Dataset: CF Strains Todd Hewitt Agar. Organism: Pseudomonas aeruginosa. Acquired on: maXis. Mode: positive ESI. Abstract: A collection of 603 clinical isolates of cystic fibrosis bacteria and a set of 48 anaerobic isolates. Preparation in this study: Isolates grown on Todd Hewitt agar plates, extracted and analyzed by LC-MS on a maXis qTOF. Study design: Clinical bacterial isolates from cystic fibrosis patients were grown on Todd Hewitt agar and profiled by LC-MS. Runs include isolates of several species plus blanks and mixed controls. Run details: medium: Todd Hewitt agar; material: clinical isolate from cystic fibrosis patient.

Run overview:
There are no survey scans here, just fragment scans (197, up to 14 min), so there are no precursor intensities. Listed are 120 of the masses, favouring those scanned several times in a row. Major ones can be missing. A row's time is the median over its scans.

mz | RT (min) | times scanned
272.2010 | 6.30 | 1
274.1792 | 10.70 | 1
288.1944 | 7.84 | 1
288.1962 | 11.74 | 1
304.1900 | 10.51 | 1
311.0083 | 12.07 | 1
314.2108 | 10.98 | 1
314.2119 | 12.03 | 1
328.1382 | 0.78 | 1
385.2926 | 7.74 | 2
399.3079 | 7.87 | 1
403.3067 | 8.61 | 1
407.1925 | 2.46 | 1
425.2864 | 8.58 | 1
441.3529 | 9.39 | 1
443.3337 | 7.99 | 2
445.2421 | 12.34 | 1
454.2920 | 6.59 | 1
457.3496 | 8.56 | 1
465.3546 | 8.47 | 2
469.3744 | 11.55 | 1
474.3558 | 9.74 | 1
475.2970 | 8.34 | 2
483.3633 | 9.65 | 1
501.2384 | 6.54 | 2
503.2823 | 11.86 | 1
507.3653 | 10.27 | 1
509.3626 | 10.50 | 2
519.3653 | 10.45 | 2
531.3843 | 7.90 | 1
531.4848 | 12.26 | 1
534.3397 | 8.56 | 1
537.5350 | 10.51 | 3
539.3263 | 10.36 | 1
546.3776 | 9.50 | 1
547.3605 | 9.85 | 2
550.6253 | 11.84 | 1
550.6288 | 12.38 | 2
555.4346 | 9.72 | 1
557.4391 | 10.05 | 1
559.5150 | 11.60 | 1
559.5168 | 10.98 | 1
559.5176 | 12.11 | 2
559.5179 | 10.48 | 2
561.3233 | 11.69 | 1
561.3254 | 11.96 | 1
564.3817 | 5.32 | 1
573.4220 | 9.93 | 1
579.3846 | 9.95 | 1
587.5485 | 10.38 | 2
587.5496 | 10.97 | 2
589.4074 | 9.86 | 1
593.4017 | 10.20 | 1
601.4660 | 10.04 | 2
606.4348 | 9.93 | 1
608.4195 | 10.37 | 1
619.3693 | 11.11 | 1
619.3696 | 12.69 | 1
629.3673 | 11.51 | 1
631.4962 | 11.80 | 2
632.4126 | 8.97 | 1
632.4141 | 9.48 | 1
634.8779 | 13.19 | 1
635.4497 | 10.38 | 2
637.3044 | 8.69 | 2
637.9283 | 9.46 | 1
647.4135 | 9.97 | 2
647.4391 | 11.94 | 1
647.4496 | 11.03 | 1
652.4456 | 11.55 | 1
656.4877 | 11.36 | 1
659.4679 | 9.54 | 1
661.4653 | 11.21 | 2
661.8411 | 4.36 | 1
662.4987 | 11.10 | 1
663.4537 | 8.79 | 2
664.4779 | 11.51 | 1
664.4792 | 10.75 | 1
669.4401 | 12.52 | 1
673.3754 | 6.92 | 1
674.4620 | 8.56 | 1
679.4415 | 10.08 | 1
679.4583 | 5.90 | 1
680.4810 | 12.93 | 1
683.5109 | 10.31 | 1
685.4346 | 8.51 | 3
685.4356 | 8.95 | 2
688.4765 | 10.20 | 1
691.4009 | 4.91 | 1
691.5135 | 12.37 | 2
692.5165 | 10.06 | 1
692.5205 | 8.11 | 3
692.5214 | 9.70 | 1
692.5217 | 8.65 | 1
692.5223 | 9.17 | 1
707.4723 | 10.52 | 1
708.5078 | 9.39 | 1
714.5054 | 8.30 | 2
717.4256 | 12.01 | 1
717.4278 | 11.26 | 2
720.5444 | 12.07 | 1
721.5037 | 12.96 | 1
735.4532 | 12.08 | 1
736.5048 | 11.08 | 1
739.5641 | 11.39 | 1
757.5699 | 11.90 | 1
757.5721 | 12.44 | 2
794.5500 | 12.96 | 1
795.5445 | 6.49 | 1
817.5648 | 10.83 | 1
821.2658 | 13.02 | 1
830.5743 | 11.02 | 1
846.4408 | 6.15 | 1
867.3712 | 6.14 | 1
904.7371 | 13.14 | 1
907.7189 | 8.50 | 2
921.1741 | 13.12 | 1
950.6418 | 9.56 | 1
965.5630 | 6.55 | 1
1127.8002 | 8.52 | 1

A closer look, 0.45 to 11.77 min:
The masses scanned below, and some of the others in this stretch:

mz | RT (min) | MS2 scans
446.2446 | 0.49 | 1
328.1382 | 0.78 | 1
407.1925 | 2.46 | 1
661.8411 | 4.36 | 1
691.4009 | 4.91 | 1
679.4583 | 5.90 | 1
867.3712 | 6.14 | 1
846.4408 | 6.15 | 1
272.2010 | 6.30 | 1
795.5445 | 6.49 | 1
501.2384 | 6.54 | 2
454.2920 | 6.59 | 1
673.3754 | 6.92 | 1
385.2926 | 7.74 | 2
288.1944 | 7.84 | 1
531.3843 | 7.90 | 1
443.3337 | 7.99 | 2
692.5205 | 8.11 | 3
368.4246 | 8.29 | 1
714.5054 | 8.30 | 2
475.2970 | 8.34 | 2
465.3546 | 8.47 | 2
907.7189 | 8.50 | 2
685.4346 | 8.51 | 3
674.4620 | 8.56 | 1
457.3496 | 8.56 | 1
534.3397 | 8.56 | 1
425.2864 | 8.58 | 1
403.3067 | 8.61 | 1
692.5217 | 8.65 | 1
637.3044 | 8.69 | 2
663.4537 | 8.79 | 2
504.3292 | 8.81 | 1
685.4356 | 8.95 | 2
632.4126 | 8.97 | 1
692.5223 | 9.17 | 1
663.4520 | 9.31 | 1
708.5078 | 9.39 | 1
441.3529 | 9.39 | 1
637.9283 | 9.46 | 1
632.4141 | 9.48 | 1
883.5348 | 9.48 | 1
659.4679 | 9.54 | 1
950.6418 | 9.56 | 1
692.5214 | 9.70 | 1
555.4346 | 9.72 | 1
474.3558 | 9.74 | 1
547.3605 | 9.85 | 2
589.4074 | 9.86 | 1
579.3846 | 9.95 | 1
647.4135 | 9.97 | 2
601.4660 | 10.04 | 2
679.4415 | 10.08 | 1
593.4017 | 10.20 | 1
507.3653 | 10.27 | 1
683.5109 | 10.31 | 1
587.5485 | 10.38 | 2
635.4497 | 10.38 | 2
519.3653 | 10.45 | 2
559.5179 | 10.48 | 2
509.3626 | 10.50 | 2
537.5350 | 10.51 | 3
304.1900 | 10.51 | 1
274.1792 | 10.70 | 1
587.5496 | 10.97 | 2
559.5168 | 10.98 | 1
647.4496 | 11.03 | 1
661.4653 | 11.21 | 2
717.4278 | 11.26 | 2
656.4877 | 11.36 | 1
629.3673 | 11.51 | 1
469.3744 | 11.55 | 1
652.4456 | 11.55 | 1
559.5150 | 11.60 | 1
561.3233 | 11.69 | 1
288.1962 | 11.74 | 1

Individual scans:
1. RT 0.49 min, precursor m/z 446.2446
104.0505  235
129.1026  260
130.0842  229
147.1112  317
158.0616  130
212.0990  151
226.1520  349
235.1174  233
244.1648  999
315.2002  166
C19H36N5O5S+; most likely C19H35N5O5S as [M+H]+. No structure assigned. A better scan would help confirm this. Confidence 0.91.
Possible structures for C19H35N5O5S [M+H]+ (probability):
  0.19 CSCCC(N)C(=O)NC(C)C(=O)N1CCCC1C(=O)NC(CCCCN)C(=O)O (in silico)
  0.81 something else
Peaks:
  244.1648: C11H22N3O3+
  235.1174: C11H15N4O2+
  226.1520: C6H20N5O4+
  129.1026: C6H13N2O+

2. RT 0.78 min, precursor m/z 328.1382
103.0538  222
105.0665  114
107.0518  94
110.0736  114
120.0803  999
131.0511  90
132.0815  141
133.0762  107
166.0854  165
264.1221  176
C15H22NO7+; most likely C15H21NO7 as [M+H]+. No structure assigned. Confidence 0.90. Class: Carboxylic acids and derivatives. A better scan would help confirm this.
Peaks:
  264.1221: C14H18NO4+ (loss of CH2O2 + H2O)
  166.0854: C9H12NO2+ (loss of C6H10O5)
  132.0815: C9H10N+ (loss of C6H12O7)
  120.0803: C8H10N+
  103.0538: C8H7+

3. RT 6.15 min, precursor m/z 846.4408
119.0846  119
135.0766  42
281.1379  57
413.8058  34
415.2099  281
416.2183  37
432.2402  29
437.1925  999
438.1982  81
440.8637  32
Best ion formula, uncertain: C48H64NO12+. Another ion of the same compound would help confirm this. Confidence 0.70.
Peaks:
  437.1925: C26H29O6+
  415.2099: C24H31O6+
  281.1379: C15H21O5+
  119.0846: C9H11+

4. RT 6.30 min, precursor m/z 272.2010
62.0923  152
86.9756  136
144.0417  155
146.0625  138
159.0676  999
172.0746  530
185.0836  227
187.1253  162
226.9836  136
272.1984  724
C18H26NO+; most likely C18H25NO as [M+H]+. No structure assigned. Much of the strong signal is not assigned to this ion.

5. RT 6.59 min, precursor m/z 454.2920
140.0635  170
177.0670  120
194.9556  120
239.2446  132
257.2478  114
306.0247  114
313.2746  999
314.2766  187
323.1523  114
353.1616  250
[M+H]+ of LPE 16:0, C21H44NO7P (rule-based lipid annotation).
Peaks:
  313.2746: C19H37O3+ (loss of C2H8NO4P)
  257.2478: C16H33O2+ (loss of C5H12NO5P)
  177.0670: C7H14O3P+

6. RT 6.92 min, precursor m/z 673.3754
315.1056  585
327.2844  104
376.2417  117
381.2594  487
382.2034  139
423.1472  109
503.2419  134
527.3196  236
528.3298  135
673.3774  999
Best ion formula, uncertain: C32H58NaO13+. Confidence 0.57.
Possible structures for C32H58O13 [M+Na]+ (probability):
  0.38 Rha-Rha-C10-C10, CCCCCCCC(CC(=O)O)OC(=O)CC(CCCCCCC)OC1OC(C)C(O)C(O)C1OC1OC(C)C(O)C(O)C1O
  0.05 CCCCCC(C)C(CC(=O)O)OC(=O)CC(OC1OC(C)C(O)C(O)C1OC1OC(C)C(O)C(O)C1O)C(C)CCCCC
  0.04 CCCCCCCC(CC(=O)O)OC(=O)CC(CCCCCCC)OC1OC(C)C(O)C(OC2OC(C)C(O)C(O)C2O)C1O
  0.53 something else
Peaks:
  673.3774: precursor
  503.2419: C22H40NaO11+ (loss of C10H18O2)

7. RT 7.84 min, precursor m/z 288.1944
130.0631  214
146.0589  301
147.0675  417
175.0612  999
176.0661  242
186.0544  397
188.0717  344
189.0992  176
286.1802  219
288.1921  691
Best ion formula, uncertain: C18H26NO2+.

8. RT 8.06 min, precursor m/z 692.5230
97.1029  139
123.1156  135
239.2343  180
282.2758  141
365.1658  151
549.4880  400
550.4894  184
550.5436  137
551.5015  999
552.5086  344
Level 3: PE 32:0 | C37H74NO8P | [M+H]+.
Peaks:
  551.5015: C35H67O4+ (loss of C2H8NO4P)
  549.4880: C35H65O4+
  282.2758: C18H36NO+
  239.2343: C16H31O+
  123.1156: C9H15+

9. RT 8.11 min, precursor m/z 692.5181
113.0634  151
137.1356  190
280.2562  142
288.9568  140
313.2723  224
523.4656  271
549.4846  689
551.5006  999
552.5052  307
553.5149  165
Best ion formula, uncertain: C37H75NO8P+.

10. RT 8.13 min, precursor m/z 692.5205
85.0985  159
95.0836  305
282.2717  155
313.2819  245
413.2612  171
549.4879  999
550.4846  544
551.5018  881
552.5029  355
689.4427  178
[M+H]+ of PE 32:0, C37H74NO8P (rule-based lipid annotation). Sum composition; the individual chains are not resolved.
Peaks:
  551.5018: C35H67O4+ (loss of C2H8NO4P)
  549.4879: C35H65O4+

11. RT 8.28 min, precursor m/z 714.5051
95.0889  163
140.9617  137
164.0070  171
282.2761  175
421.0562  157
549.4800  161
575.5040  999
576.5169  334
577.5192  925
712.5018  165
Tentatively the lipid PS O-33:2 (C39H74NO9P, [M+H-H2O]+). Confidence 0.52.
Peaks:
  577.5192: C37H69O4+ (loss of C2H4NO4P)
  575.5040: C37H67O4+ (loss of C2H6NO4P)
  282.2761: C18H36NO+

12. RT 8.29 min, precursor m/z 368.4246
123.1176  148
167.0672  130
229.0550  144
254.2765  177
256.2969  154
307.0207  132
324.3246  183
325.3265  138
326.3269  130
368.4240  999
Best ion formula, uncertain: C25H54N+. Much of the strong signal is not assigned to this ion.

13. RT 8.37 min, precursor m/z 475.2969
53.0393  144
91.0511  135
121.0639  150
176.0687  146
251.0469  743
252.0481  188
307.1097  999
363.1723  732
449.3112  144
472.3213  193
Best ion formula, uncertain: C28H44O4P+. Confidence 0.68. Class: Organic phosphoric acids and derivatives.
Possible structures for C28H43O4P [M+H]+ (probability):
  0.32 CC(C)(C)CC(C)(C)c1ccc(OP(=O)(O)Oc2ccc(C(C)(C)CC(C)(C)C)cc2)cc1
  0.09 bis(2,4-ditert-butylphenyl) hydrogen phosphate, CC(C)(C)c1ccc(OP(=O)(O)Oc2ccc(C(C)(C)C)cc2C(C)(C)C)c(C(C)(C)C)c1
  0.05 bis(4-tert-butylphenyl) 2-ethylhexyl phosphate, CCCCC(CC)COP(=O)(Oc1ccc(C(C)(C)C)cc1)Oc1ccc(C(C)(C)C)cc1
  0.04 bis(4-octylphenyl) hydrogen phosphate, CCCCCCCCc1ccc(OP(=O)(O)Oc2ccc(CCCCCCCC)cc2)cc1
  0.50 something else
Peaks:
  363.1723: C20H28O4P+ (loss of C8H16)
  307.1097: C16H20O4P+ (loss of C12H24)
  121.0639: C8H9O+
  53.0393: C4H5+

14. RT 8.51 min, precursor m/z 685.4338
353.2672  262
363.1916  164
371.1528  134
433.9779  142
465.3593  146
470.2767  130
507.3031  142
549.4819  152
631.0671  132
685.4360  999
The ion is C42H63NaO4P+. Another ion of the same compound would help confirm this.

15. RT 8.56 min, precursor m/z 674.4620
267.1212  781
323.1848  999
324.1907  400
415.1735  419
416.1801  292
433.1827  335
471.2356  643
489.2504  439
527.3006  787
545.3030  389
Best ion formula, uncertain: C39H64NO8+. Another ion of the same compound would help confirm this. Confidence 0.72.
Peaks:
  489.2504: C27H37O8+ (loss of C12H27N)
  433.1827: C23H29O8+
  323.1848: C18H27O5+
  267.1212: C14H19O5+

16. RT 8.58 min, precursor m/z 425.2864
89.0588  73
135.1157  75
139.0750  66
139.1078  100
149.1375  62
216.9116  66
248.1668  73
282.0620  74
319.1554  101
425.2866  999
Best ion formula, uncertain: C22H42NaO6+. A better scan would help confirm this.

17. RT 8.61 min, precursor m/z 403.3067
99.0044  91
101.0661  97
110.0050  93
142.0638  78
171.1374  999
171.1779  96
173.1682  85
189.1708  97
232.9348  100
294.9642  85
Tentatively Triethylene glycol bis(2-ethylhexanoate), CCCCC(CC)C(=O)OCCOCCOCCOC(=O)C(CC)CCCC or a related isomer (C22H42O6, [M+H]+). A better scan would help confirm this. Confidence 0.58.
Possible structures for C22H42O6 [M+H]+ (probability):
  0.27 Triethylene glycol bis(2-ethylhexanoate), CCCCC(CC)C(=O)OCCOCCOCCOC(=O)C(CC)CCCC
  0.03 2-[2-[2-(2-ethylhexanoyloxy)ethoxy]ethoxy]ethyl octanoate, CCCCCCCC(=O)OCCOCCOCCOC(=O)C(CC)CCCC
  0.70 something else
Peaks:
  171.1374: C10H19O2+

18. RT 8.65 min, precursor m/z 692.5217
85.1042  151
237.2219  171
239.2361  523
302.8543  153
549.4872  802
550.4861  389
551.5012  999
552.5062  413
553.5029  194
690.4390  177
Fragments are those of a phosphatidylethanolamine. Mass fits PE 32:0, C37H74NO8P, as [M+H]+.
Peaks:
  551.5012: C35H67O4+ (loss of C2H8NO4P)
  549.4872: C35H65O4+
  239.2361: C16H31O+
  237.2219: C16H29O+

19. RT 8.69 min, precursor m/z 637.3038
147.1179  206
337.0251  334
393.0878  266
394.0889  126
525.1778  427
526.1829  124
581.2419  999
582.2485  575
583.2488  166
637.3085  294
Best ion formula, uncertain: C33H51O8P2+. Confidence 0.58.
Possible structures for C33H50O8P2 [M+H]+ (probability):
  0.47 CC(C)(C)c1ccc(OP2(=O)OCC3(CO2)COP(=O)(Oc2ccc(C(C)(C)C)cc2C(C)(C)C)OC3)c(C(C)(C)C)c1
  0.53 something else
Peaks:
  637.3085: precursor
  581.2419: C29H43O8P2+ (loss of C4H8)
  525.1778: C25H35O8P2+ (loss of C8H16)
  393.0878: C15H23O8P2+

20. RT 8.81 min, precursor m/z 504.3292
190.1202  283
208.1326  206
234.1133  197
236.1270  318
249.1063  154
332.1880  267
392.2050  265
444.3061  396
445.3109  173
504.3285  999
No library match. No confident formula. Precursor loses C2H4O2 to 444.3061.

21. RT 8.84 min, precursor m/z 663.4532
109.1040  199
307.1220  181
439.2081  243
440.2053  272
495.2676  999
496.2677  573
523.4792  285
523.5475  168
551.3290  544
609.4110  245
Tentatively Tris(2,4-di-tert-butylphenyl)phosphate, CC(C)(C)c1ccc(OP(=O)(Oc2ccc(C(C)(C)C)cc2C(C)(C)C)Oc2ccc(C(C)(C)C)cc2C(C)(C)C)c(C(C)(C)C)c1 or a related isomer (C42H63O4P, [M+H]+). Much of the strong signal is not assigned to this ion.

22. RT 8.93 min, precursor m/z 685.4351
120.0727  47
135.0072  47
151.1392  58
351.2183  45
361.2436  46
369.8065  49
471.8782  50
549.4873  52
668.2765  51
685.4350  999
Best ion formula, uncertain: C42H63NaO4P+. Another ion of the same compound would help confirm this.

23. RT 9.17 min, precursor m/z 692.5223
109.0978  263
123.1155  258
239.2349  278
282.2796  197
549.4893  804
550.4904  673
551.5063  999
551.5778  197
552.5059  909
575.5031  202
[M+H]+ of PE 32:0, C37H74NO8P (rule-based lipid annotation).
Peaks:
  551.5063: C35H67O4+ (loss of C2H8NO4P)
  550.4904: C31H69NO4P+ (loss of C6H6O4)
  549.4893: C35H65O4+
  282.2796: C18H36NO+
  239.2349: C16H31O+
  123.1155: C9H15+

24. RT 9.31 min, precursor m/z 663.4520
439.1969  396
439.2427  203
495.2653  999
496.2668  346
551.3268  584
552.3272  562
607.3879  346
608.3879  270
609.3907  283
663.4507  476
C42H64O4P+; most likely C42H63O4P as [M+H]+. No structure assigned.

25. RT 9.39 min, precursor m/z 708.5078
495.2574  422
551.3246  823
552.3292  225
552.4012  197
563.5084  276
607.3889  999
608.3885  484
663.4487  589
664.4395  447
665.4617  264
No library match. No confident formula. Precursor loses C2H7N to 663.4487.

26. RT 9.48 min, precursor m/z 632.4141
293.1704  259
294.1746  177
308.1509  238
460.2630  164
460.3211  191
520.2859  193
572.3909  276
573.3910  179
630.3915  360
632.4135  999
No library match. No confident formula. Precursor loses C2H4O2 to 572.3909.

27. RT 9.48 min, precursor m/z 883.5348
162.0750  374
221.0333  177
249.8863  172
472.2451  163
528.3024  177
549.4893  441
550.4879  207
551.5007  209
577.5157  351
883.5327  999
Best ion formula, uncertain: C45H81NaO13P+. Another ion of the same compound would help confirm this. Confidence 0.64.
Peaks:
  883.5327: precursor
  549.4893: C35H65O4+
  221.0333: C9H11NaO3P+

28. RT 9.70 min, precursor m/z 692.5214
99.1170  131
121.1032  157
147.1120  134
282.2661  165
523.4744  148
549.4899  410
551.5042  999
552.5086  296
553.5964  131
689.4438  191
Fragments are those of a phosphatidylethanolamine. Mass fits PE 32:0, C37H74NO8P, as [M+H]+.
Peaks:
  551.5042: C35H67O4+ (loss of C2H8NO4P)
  549.4899: C35H65O4+
  99.1170: C7H15+

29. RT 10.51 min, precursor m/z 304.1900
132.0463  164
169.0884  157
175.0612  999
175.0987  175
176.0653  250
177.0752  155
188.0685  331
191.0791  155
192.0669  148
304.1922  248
The ion is C18H26NO3+. Confidence 0.97. Class: Quinolines and derivatives.
Peaks:
  304.1922: precursor
  188.0685: C11H10NO2+ (loss of C7H16O)

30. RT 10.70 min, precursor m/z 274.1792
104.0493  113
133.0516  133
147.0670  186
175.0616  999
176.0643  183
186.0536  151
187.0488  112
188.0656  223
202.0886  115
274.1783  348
C17H24NO2+; most likely C17H23NO2 as [M+H]+. No structure assigned. Confidence 0.98.
Possible structures for C17H23NO2 [M+H]+ (probability):
  0.10 3-hydroxy-2-octyl-1H-quinolin-4-one, CCCCCCCCc1nc2ccccc2c(O)c1O (in silico)
  0.05 1-hydroxy-2-octylquinolin-4-one, CCCCCCCCc1cc(=O)c2ccccc2n1O
  0.85 something else
Peaks:
  274.1783: precursor
  104.0493: C7H6N+ (loss of C10H18O2)

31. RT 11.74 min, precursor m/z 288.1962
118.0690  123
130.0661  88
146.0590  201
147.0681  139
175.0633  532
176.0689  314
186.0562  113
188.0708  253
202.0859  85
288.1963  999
The ion is C18H26NO2+. Confidence 0.98. Class: Quinolines and derivatives.
Peaks:
  288.1963: precursor
  202.0859: C12H12NO2+ (loss of C6H14)
  188.0708: C11H10NO2+ (loss of C7H16)
  176.0689: C10H10NO2+ (loss of C8H16)
  146.0590: C9H8NO+ (loss of C9H18O)
  130.0661: C9H8N+ (loss of C9H18O2)

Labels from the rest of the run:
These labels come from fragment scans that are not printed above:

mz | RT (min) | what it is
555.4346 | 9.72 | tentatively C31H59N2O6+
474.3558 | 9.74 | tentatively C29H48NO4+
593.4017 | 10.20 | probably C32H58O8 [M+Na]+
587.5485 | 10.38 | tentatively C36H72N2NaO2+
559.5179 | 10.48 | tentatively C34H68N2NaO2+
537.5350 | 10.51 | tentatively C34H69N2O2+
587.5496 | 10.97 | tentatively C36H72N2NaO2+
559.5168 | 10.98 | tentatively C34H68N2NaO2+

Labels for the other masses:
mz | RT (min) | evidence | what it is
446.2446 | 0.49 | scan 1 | probably C19H35N5O5S [M+H]+
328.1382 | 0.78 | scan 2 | probably C15H21NO7 [M+H]+
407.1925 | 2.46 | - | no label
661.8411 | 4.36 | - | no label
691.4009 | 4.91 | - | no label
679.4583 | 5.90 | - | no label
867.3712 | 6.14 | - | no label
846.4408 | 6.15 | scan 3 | tentatively C48H64NO12+
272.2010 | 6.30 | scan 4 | probably C18H25NO [M+H]+ (the spectrum may be mixed)
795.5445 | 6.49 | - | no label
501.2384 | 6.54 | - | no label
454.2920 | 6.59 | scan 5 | LPE 16:0, C21H44NO7P [M+H]+
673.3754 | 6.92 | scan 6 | tentatively C32H58NaO13+
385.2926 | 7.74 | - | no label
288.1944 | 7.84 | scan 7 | tentatively C18H26NO2+
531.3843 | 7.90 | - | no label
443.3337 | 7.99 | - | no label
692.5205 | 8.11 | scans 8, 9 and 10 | PE 32:0, C37H74NO8P [M+H]+
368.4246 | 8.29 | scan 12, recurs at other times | tentatively C25H54N+ (the spectrum may be mixed) (perhaps background, or a peak's tail)
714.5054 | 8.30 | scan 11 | tentatively PS O-33:2, C39H74NO9P [M+H-H2O]+
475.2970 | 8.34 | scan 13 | tentatively C28H44O4P+
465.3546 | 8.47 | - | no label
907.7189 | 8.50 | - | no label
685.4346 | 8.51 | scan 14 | probably C42H63NaO4P+
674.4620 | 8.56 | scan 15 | tentatively C39H64NO8+
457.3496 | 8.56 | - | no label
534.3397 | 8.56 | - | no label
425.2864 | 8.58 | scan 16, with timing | probably [M+Na]+ of the molecule that gives 403.3067 (tentatively Triethylene glycol bis(2-ethylhexanoate) or an isomer), usually a lab contaminant
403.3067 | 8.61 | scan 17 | tentatively Triethylene glycol bis(2-ethylhexanoate) or an isomer, C22H42O6 [M+H]+, usually a lab contaminant
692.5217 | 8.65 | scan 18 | PE 32:0, C37H74NO8P [M+H]+
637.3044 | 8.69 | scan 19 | tentatively C33H51O8P2+
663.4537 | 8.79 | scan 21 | tentatively Tris(2,4-di-tert-butylphenyl)phosphate or an isomer, C42H63O4P [M+H]+ (the spectrum may be mixed), usually a lab contaminant
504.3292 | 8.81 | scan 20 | no label
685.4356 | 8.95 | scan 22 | tentatively C42H63NaO4P+
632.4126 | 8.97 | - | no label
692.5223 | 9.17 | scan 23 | PE 32:0, C37H74NO8P [M+H]+
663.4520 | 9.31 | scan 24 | probably C42H63O4P [M+H]+
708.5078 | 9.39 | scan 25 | no label
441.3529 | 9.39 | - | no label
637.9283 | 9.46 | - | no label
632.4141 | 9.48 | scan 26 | no label
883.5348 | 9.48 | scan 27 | tentatively C45H81NaO13P+
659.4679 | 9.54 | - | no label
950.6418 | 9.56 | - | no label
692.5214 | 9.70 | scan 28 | PE 32:0, C37H74NO8P [M+H]+
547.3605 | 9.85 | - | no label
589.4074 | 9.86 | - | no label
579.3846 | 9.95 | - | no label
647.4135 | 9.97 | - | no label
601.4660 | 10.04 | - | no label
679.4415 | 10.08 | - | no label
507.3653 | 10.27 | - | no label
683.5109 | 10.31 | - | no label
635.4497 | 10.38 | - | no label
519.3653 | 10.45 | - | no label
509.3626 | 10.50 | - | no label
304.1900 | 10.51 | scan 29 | C18H26NO3+
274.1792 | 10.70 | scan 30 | probably C17H23NO2 [M+H]+
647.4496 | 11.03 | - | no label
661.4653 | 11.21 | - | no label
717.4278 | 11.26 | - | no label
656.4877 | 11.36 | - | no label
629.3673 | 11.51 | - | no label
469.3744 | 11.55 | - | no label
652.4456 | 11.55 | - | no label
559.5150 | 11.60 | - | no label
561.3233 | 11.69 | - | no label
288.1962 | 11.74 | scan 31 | C18H26NO2+

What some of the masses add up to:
- At 8.61 min, 2 masses probably come from one molecule, tentatively Triethylene glycol bis(2-ethylhexanoate) or an isomer (C22H42O6), usually a lab contaminant: 403.3067 [M+H]+ and 425.2864 [M+Na]+.